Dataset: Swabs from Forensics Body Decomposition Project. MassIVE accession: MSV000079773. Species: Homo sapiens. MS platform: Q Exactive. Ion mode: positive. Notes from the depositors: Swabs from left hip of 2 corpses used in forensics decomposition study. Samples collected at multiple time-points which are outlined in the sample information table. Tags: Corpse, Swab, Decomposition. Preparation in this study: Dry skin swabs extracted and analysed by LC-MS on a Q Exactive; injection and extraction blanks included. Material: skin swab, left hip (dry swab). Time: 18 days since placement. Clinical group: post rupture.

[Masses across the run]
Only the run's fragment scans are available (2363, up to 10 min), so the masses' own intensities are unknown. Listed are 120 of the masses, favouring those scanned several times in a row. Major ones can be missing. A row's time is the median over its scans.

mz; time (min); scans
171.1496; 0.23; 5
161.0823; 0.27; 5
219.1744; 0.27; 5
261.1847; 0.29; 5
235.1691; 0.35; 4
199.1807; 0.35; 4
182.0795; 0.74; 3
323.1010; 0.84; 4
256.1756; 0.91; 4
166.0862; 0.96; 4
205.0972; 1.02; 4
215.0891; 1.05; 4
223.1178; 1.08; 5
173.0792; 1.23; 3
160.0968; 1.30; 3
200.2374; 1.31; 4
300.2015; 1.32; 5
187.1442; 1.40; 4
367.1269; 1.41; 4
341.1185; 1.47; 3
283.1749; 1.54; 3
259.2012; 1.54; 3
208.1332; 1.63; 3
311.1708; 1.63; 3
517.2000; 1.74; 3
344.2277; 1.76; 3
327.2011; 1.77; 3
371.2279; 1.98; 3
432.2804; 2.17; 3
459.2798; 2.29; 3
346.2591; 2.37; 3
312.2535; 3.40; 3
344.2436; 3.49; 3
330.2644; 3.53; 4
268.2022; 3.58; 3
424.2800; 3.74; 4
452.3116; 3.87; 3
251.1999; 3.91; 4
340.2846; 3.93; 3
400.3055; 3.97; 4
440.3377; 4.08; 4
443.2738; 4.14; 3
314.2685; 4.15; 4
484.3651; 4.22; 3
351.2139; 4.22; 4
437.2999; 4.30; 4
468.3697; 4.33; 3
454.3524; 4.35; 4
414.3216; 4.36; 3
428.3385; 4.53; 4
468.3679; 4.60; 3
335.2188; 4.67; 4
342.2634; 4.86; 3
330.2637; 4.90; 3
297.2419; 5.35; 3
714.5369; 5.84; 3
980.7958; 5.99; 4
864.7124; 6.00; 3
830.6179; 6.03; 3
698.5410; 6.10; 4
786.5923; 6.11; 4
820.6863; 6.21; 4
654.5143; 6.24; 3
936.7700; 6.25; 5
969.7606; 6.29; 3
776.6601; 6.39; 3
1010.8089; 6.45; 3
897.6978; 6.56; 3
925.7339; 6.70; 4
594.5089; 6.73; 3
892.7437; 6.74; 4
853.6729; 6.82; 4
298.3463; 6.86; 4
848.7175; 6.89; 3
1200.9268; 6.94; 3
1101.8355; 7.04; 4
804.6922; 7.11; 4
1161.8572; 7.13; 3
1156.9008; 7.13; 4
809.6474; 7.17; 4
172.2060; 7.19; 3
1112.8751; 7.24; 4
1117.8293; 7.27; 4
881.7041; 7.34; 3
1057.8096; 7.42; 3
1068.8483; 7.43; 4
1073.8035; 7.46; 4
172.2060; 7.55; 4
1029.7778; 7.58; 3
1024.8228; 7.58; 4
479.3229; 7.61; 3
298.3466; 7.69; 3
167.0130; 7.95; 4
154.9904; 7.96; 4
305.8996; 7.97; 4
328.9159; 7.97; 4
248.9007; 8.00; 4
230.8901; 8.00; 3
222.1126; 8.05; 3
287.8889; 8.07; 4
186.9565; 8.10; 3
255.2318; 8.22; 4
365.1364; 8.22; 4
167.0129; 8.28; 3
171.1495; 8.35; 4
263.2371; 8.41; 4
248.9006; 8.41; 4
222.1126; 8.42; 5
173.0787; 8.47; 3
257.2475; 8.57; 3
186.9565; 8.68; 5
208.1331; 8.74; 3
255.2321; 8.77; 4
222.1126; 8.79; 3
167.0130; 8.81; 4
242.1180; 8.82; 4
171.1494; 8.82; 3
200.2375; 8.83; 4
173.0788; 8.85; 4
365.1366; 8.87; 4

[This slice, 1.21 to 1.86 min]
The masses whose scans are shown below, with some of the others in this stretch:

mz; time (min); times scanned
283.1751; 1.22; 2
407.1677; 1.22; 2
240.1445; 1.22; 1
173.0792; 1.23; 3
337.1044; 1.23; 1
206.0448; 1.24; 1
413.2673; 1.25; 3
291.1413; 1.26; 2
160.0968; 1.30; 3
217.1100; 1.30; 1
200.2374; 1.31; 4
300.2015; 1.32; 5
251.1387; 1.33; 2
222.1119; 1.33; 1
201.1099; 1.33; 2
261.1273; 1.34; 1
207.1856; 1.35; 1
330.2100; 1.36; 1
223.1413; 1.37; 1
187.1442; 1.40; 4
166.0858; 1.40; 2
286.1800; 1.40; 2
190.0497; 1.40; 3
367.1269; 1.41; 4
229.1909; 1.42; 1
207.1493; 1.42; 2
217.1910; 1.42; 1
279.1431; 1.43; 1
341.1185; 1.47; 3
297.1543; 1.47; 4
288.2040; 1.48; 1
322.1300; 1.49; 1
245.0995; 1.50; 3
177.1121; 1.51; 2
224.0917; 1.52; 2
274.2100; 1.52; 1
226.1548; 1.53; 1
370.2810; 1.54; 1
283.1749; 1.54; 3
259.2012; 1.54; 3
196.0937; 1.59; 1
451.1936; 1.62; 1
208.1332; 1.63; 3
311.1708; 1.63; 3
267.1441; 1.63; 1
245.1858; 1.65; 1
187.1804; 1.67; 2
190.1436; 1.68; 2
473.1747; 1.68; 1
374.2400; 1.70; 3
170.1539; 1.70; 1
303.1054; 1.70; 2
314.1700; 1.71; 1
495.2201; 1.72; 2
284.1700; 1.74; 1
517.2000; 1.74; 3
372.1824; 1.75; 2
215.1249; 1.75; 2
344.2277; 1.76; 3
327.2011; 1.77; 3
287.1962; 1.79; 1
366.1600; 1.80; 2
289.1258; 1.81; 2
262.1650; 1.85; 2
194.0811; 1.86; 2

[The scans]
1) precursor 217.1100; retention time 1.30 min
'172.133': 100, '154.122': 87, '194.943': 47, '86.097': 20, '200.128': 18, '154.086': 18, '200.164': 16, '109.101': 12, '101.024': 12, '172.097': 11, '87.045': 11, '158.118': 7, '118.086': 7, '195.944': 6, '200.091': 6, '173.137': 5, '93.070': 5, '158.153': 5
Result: Small ions: 109.101 C8H13+, 93.070 C7H9+, 86.097 C5H12N+. Possible markers: 86.097 (leucine or isoleucine immonium).

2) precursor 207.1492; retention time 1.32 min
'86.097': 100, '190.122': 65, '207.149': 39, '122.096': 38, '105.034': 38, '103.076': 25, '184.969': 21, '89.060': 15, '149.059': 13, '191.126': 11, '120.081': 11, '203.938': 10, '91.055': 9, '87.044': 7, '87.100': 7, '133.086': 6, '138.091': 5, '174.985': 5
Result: [M+H]+ of C12H18N2O, probably N-(5-aminopentyl)benzamide, NCCCCCNC(=O)c1ccccc1. Likely class: Benzene and substituted derivatives.
Possible structures for C12H18N2O [M+H]+ (probability): N-(5-aminopentyl)benzamide, NCCCCCNC(=O)c1ccccc1 0.73; other 0.27
Peak assignments: 86.097 = C5H12N+ from *CCCCCN; 91.055 = C7H7+; 105.034 = C7H5O+ benzoyl; 120.081 = C8H10N+ loss of C4H9NO; 122.096 = C8H12N+ loss of C4H7NO; 138.091 = C8H12NO+ loss of C4H7N; 190.122 = C12H16NO+ loss of NH3; 207.149 = C12H19N2O+ precursor

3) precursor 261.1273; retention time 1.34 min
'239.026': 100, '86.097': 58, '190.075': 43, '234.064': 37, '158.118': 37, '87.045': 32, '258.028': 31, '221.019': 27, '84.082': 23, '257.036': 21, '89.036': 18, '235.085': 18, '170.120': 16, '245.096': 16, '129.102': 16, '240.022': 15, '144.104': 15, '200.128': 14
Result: Small ions: 87.045 C4H7O2+, 86.097 C5H12N+. Possible markers: 86.097 (leucine or isoleucine immonium).

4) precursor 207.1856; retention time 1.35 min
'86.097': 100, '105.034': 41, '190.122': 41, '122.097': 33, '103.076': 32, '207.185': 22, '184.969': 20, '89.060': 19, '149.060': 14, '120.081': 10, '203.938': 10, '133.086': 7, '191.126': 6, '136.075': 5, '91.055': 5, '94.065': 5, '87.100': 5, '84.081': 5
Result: Likely formula C13H22N2 ([M+H]+, ion C13H23N2+).

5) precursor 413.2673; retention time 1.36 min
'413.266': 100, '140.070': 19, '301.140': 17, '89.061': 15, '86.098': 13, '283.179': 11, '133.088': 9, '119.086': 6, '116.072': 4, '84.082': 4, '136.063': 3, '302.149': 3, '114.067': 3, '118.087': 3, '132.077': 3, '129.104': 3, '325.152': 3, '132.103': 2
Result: Small ions: 119.086 C9H11+, 118.087 C5H12NO2+.

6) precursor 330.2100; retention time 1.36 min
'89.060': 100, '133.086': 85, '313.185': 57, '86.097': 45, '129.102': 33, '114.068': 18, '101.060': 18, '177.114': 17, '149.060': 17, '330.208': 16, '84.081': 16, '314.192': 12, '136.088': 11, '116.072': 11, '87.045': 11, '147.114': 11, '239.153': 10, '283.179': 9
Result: Best ion formula, uncertain: C13H32NO8+. A better scan would help confirm this.
Peak assignments: 89.060 = C4H9O2+; 101.060 = C5H9O2+; 136.088 = C9H12O+•; 149.060 = C9H9O2+; 177.114 = C11H15NO+•; 239.153 = C13H21NO3+•; 313.185 = C13H29O8+ loss of NH3

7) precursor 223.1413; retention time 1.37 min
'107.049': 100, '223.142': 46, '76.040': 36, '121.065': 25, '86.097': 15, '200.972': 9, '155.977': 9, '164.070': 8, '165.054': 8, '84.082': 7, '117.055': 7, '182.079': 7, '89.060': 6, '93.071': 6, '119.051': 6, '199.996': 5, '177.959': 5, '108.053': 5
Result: Small ions: 89.060 C4H9O2+, 86.097 C5H12N+, 76.040 C2H6NO2+. Possible markers: 86.097 (leucine or isoleucine immonium).

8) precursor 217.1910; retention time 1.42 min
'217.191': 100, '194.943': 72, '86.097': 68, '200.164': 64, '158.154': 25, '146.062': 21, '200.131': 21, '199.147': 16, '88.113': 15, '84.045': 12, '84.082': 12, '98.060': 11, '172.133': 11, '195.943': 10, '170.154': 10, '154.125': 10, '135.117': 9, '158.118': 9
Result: Best ion formula, uncertain: C11H25N2O2+.
Peak assignments: 84.045 = C4H6NO+; 86.097 = C5H12N+; 88.113 = C5H14N+; 98.060 = C5H8NO+; 135.117 = C10H15+; 158.118 = C8H16NO2+ loss of C3H9N; 158.154 = C9H20NO+ loss of C2H5NO; 170.154 = C10H20NO+ loss of CH5NO; 172.133 = C9H18NO2+ loss of C2H7N; 200.164 = C11H22NO2+ loss of NH3; 217.191 = C11H25N2O2+ precursor

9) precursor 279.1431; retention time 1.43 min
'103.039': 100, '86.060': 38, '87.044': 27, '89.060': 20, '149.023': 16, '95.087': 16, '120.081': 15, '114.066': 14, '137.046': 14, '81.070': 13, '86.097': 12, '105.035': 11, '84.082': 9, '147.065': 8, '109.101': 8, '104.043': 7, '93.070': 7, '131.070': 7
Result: Small ions: 120.081 C8H10N+, 114.066 C4H8N3O+, 109.101 C8H13+, 103.039 C4H7O3+, 93.070 C7H9+, 89.060 C4H9O2+, 87.044 C4H7O2+, 86.097 C5H12N+, 86.060 C4H8NO+, 81.070 C6H9+. Possible markers: 89.060 (polyethylene glycol unit).

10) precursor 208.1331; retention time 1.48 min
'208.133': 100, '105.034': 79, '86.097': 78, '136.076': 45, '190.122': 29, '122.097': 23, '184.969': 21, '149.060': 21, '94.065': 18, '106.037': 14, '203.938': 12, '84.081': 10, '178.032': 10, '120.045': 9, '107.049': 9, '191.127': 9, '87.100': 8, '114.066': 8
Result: Composition C12H18NO2+; not identified further. Likely class: Benzene and substituted derivatives.
Peak assignments: 84.081 = C5H10N+; 86.097 = C5H12N+; 94.065 = C6H8N+; 105.034 = C7H5O+; 107.049 = C7H7O+; 120.045 = C7H6NO+ loss of C5H12O; 122.097 = C8H12N+ loss of C4H6O2; 136.076 = C8H10NO+ loss of C4H8O; 149.060 = C9H9O2+ loss of C3H9N; 190.122 = C12H16NO+ loss of H2O; 208.133 = C12H18NO2+ precursor

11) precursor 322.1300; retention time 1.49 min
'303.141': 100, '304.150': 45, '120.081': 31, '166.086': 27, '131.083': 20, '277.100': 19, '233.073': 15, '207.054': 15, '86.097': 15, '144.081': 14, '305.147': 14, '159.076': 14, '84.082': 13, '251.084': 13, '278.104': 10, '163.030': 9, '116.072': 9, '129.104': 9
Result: Small ions: 144.081 C10H10N+, 120.081 C8H10N+, 86.097 C5H12N+. Possible markers: 120.081 (phenylalanine immonium).

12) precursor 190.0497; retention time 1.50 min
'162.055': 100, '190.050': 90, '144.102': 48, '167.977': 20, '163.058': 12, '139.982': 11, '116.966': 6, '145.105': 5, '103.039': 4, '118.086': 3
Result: Likely formula C10H7NO3 ([M+H]+, ion C10H8NO3+).
Peak assignments: 162.055 = C9H8NO2+ loss of CO; 190.050 = C10H8NO3+ precursor

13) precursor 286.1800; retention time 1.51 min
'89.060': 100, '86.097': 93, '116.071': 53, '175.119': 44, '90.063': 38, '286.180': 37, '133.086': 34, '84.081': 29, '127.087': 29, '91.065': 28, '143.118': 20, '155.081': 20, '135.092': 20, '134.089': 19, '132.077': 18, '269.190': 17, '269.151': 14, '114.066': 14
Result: Small ions: 135.092 C8H11N2+, 116.071 C5H10NO2+, 89.060 C4H9O2+, 86.097 C5H12N+, 84.081 C5H10N+. Possible markers: 89.060 (polyethylene glycol unit), 86.097 (leucine or isoleucine immonium), 84.081 (lysine or pipecolate immonium).

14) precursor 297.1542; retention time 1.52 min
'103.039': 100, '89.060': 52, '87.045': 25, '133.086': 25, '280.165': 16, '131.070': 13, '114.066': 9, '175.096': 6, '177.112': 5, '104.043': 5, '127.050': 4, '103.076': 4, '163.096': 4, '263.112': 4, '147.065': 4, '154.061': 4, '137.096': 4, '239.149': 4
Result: Reads as magnesium adduct ion (MgC17H23NO2+).

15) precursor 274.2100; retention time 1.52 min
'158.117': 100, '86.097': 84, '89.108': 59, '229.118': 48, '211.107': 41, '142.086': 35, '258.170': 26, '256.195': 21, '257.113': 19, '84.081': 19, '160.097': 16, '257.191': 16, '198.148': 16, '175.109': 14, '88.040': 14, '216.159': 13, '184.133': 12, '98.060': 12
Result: Small ions: 89.108 C4H13N2+.

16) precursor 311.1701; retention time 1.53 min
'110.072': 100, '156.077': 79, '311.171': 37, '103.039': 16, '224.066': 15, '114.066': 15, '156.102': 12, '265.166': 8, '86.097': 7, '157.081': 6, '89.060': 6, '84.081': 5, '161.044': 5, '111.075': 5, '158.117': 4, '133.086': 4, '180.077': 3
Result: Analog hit: a known compound | CCCCC(=O)NC(Cc1c[nH]cn1)C(=O)O | [M+H]+ | delta +71.0371 | +C3H5NO. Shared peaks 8, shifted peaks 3. Formula C14H22N4O4, [M+H]+. The formula is firmer than the structure.
Peak assignments: 84.081 = C5H10N+; 86.097 = C5H12N+; 110.072 = C5H8N3+; 156.077 = C6H10N3O2+; 156.102 = C8H14NO2+; 265.166 = C13H21N4O2+ loss of CH2O2; 311.171 = C14H23N4O4+ precursor

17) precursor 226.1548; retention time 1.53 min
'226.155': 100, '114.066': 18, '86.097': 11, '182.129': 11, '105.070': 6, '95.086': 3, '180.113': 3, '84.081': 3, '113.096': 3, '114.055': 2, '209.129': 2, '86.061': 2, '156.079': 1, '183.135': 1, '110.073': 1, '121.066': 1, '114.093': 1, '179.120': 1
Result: Best ion formula, uncertain: C11H20N3O2+.
Peak assignments: 84.081 = C5H10N+; 86.061 = C4H8NO+; 86.097 = C5H12N+; 95.086 = C7H11+; 105.070 = C8H9+; 113.096 = C7H13O+; 114.055 = C5H8NO2+; 114.066 = C4H8N3O+; 180.113 = C9H14N3O+ loss of C2H6O; 182.129 = C9H16N3O+ loss of C2H4O; 209.129 = C11H17N2O2+ loss of NH3; 226.155 = C11H20N3O2+ precursor

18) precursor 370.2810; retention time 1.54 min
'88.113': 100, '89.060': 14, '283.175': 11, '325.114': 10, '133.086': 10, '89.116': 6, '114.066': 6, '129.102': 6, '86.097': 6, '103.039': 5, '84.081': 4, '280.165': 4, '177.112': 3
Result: Small ions: 129.102 C6H13N2O+, 114.066 C4H8N3O+, 89.060 C4H9O2+, 88.113 C5H14N+, 86.097 C5H12N+. Ranked ion formulas (unconfirmed): C18H36N5O3+ 0.24.

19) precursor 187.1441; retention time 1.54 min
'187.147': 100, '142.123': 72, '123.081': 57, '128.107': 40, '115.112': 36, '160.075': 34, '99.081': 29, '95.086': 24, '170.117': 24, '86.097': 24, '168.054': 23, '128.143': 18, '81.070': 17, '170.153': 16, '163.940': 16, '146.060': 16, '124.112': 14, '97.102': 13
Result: Neutral losses: NH3 to 170.117, CH3NO to 142.123. Ranked ion formulas (unconfirmed): C9H19N2O2+ 0.90. The first would be C9H18N2O2 as [M+H]+. If C9H19N2O2+: fragment formulas: 170.117 C9H16NO2+, 142.123 C8H16NO+, 128.143 C8H18N+, 128.107 C7H14NO+, 124.112 C8H14N+, 123.081 C8H11O+, 115.112 C7H15O+, 99.081 C6H11O+, 97.102 C7H13+, 95.086 C7H11+, 86.097 C5H12N+, 81.070 C6H9+.

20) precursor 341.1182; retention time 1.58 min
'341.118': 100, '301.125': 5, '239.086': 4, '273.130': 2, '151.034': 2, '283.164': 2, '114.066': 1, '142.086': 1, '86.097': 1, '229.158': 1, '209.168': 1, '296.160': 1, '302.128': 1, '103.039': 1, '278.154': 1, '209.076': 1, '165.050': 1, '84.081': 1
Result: Neutral losses: C5H8O4 to 209.076. Small ions: 114.066 C4H8N3O+, 103.039 C4H7O3+, 86.097 C5H12N+, 84.081 C5H10N+. Possible markers: 86.097 (leucine or isoleucine immonium).

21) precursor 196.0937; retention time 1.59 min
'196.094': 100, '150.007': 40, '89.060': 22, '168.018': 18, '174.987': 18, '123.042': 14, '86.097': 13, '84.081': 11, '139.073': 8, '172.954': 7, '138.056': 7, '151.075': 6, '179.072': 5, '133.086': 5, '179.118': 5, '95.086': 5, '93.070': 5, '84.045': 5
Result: Best ion formula, uncertain: C8H15NNaO3+. Another ion of the same compound would help confirm this.

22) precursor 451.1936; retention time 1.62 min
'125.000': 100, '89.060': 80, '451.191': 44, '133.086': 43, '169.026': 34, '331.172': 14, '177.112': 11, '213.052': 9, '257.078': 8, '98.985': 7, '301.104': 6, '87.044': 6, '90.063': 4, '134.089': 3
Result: Likely formula C16H35O12P ([M+H]+, ion C16H36O12P+). Likely class: Organic phosphoric acids and derivatives.
Possible structures for C16H35O12P [M+H]+ (probability): O=P(O)(O)OCCOCCOCCOCCOCCOCCOCCOCCO (in silico) 0.10; O=P(O)(OCCOCCOCCOCCO)OCCOCCOCCOCCO (in silico) 0.06; other 0.84
Peak assignments: 87.044 = C4H7O2+; 89.060 = C4H9O2+; 98.985 = H4O4P+; 125.000 = C2H6O4P+; 169.026 = C4H10O5P+; 177.112 = C8H17O4+; 213.052 = C6H14O6P+; 257.078 = C8H18O7P+; 301.104 = C10H22O8P+; 451.191 = C16H36O12P+ precursor

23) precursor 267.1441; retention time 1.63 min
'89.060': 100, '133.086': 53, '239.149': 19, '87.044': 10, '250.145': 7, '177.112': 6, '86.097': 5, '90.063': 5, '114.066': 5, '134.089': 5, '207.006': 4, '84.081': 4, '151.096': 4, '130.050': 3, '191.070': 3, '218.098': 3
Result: Likely formula C11H22O7 ([M+H]+, ion C11H23O7+).
Possible structures for C11H22O7 [M+H]+ (probability): O=COCCOCCOCCOCCOCCO (in silico) 0.20; other 0.80
Peak assignments: 87.044 = C4H7O2+; 89.060 = C4H9O2+; 151.096 = C6H15O4+; 177.112 = C8H17O4+ loss of C3H6O3; 239.149 = C10H23O6+ loss of CO

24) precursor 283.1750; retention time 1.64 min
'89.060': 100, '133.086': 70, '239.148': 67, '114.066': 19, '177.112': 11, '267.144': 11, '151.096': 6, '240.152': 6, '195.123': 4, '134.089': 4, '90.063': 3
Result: C12H26O7, [M+H]+: Hexaethylene glycol or an isomer (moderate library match). C(CO)OCCOCCOCCOCCOCCO.
Peak assignments: 89.060 = C4H9O2+; 151.096 = C6H15O4+; 177.112 = C8H17O4+; 195.123 = C8H19O5+ loss of C4H8O2; 239.148 = C10H23O6+ loss of C2H4O

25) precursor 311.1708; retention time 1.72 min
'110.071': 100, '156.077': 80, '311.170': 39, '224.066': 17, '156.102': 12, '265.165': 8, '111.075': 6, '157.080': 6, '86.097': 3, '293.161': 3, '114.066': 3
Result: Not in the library, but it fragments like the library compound (CCCCC(=O)NC(Cc1c[nH]cn1)C(=O)O) offset by +71.0371 = +C3H5NO. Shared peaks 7, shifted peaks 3. Formula C14H22N4O4, [M+H]+. The formula is firmer than the structure.
Peak assignments: 86.097 = C5H12N+; 110.071 = C5H8N3+; 156.077 = C6H10N3O2+; 156.102 = C8H14NO2+; 265.165 = C13H21N4O2+ loss of CH2O2; 293.161 = C14H21N4O3+ loss of H2O; 311.170 = C14H23N4O4+ precursor

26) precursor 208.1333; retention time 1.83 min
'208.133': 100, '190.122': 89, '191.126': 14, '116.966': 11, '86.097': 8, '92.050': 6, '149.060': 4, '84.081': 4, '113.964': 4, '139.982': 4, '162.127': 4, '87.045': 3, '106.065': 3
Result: Composition C12H18NO2+; not identified further.
Peak assignments: 84.081 = C5H10N+; 86.097 = C5H12N+; 92.050 = C6H6N+; 149.060 = C9H9O2+ loss of C3H9N; 190.122 = C12H16NO+ loss of H2O; 208.133 = C12H18NO2+ precursor

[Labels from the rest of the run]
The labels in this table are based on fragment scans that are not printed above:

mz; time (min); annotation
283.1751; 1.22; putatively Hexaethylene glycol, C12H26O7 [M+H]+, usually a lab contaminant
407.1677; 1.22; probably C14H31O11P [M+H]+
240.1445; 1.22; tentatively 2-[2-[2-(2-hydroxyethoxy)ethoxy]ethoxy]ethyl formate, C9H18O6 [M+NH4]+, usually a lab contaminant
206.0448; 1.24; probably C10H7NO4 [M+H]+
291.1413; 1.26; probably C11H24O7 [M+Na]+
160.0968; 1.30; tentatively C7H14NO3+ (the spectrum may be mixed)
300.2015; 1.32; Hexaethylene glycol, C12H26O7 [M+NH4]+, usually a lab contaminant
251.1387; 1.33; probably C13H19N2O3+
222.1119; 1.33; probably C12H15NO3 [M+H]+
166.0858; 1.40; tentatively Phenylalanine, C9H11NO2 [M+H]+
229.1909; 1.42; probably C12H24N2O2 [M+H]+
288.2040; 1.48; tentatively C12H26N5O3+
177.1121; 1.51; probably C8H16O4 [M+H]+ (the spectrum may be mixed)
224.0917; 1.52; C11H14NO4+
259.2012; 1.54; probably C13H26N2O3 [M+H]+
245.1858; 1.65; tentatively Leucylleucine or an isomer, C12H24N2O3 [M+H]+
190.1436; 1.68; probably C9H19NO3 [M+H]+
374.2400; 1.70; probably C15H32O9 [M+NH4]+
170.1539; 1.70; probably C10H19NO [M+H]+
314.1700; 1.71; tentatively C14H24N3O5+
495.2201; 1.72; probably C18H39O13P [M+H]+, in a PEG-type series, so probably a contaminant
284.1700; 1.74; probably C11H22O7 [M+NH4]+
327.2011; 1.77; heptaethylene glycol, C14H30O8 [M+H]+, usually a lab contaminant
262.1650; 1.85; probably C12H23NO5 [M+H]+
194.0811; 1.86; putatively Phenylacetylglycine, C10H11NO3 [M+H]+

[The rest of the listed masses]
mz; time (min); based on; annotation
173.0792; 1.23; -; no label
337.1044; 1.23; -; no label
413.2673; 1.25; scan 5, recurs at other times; no label (perhaps background, or a peak's tail)
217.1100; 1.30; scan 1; no label
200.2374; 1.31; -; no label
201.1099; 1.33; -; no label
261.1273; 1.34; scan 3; no label
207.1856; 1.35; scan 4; probably C13H22N2 [M+H]+
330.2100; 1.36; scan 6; tentatively C13H32NO8+
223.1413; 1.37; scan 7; no label
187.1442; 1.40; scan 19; no label
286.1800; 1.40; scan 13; no label
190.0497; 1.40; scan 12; probably C10H7NO3 [M+H]+
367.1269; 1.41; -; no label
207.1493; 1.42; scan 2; likely N-(5-aminopentyl)benzamide, C12H18N2O [M+H]+
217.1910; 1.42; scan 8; tentatively C11H25N2O2+
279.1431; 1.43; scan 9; no label
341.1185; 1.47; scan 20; no label
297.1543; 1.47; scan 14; probably a magnesium adduct ion
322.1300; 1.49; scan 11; no label
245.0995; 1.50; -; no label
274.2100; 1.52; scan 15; no label
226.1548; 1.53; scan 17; tentatively C11H20N3O2+
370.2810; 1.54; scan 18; no label
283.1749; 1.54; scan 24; tentatively Hexaethylene glycol or an isomer, C12H26O7 [M+H]+, usually a lab contaminant
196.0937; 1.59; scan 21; tentatively C8H15NNaO3+
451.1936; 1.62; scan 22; probably C16H35O12P [M+H]+, in a PEG-type series, so probably a contaminant
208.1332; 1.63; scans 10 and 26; C12H18NO2+
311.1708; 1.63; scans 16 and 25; probably C14H22N4O4 [M+H]+
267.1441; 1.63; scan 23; probably C11H22O7 [M+H]+
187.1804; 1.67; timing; probably [M+NH4]+ of the molecule that gives 170.1539 (C10H19NO)
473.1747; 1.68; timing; probably [M+Na]+ of the molecule that gives 451.1936 (C16H35O12P), in a PEG-type series, so probably a contaminant
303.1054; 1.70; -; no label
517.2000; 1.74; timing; probably [M+Na]+ of the molecule that gives 495.2201 (C18H39O13P), in a PEG-type series, so probably a contaminant
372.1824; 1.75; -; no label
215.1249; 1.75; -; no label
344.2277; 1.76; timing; probably [M+NH4]+ of the molecule that gives 327.2011 (heptaethylene glycol), usually a lab contaminant
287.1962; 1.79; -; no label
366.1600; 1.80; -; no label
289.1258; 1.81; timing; probably [M+Na]+ of the molecule that gives 284.1700 (C11H22O7)

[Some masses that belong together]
- At 1.62 min, 2 masses probably come from one molecule, C16H35O12P, in a PEG-type series, so probably a contaminant: 451.1936 [M+H]+ and 473.1747 [M+Na]+.
- At 1.70 min, 2 masses probably come from one molecule, C10H19NO: 170.1539 [M+H]+ and 187.1804 [M+NH4]+.
- At 1.72 min, 2 masses probably come from one molecule, C18H39O13P, in a PEG-type series, so probably a contaminant: 495.2201 [M+H]+ and 517.2000 [M+Na]+.
- At 1.74 min, 2 masses probably come from one molecule, C11H22O7: 284.1700 [M+NH4]+ and 289.1258 [M+Na]+.
- At 1.77 min, 2 masses probably come from one molecule, heptaethylene glycol (C14H30O8), usually a lab contaminant: 327.2011 [M+H]+ and 344.2277 [M+NH4]+.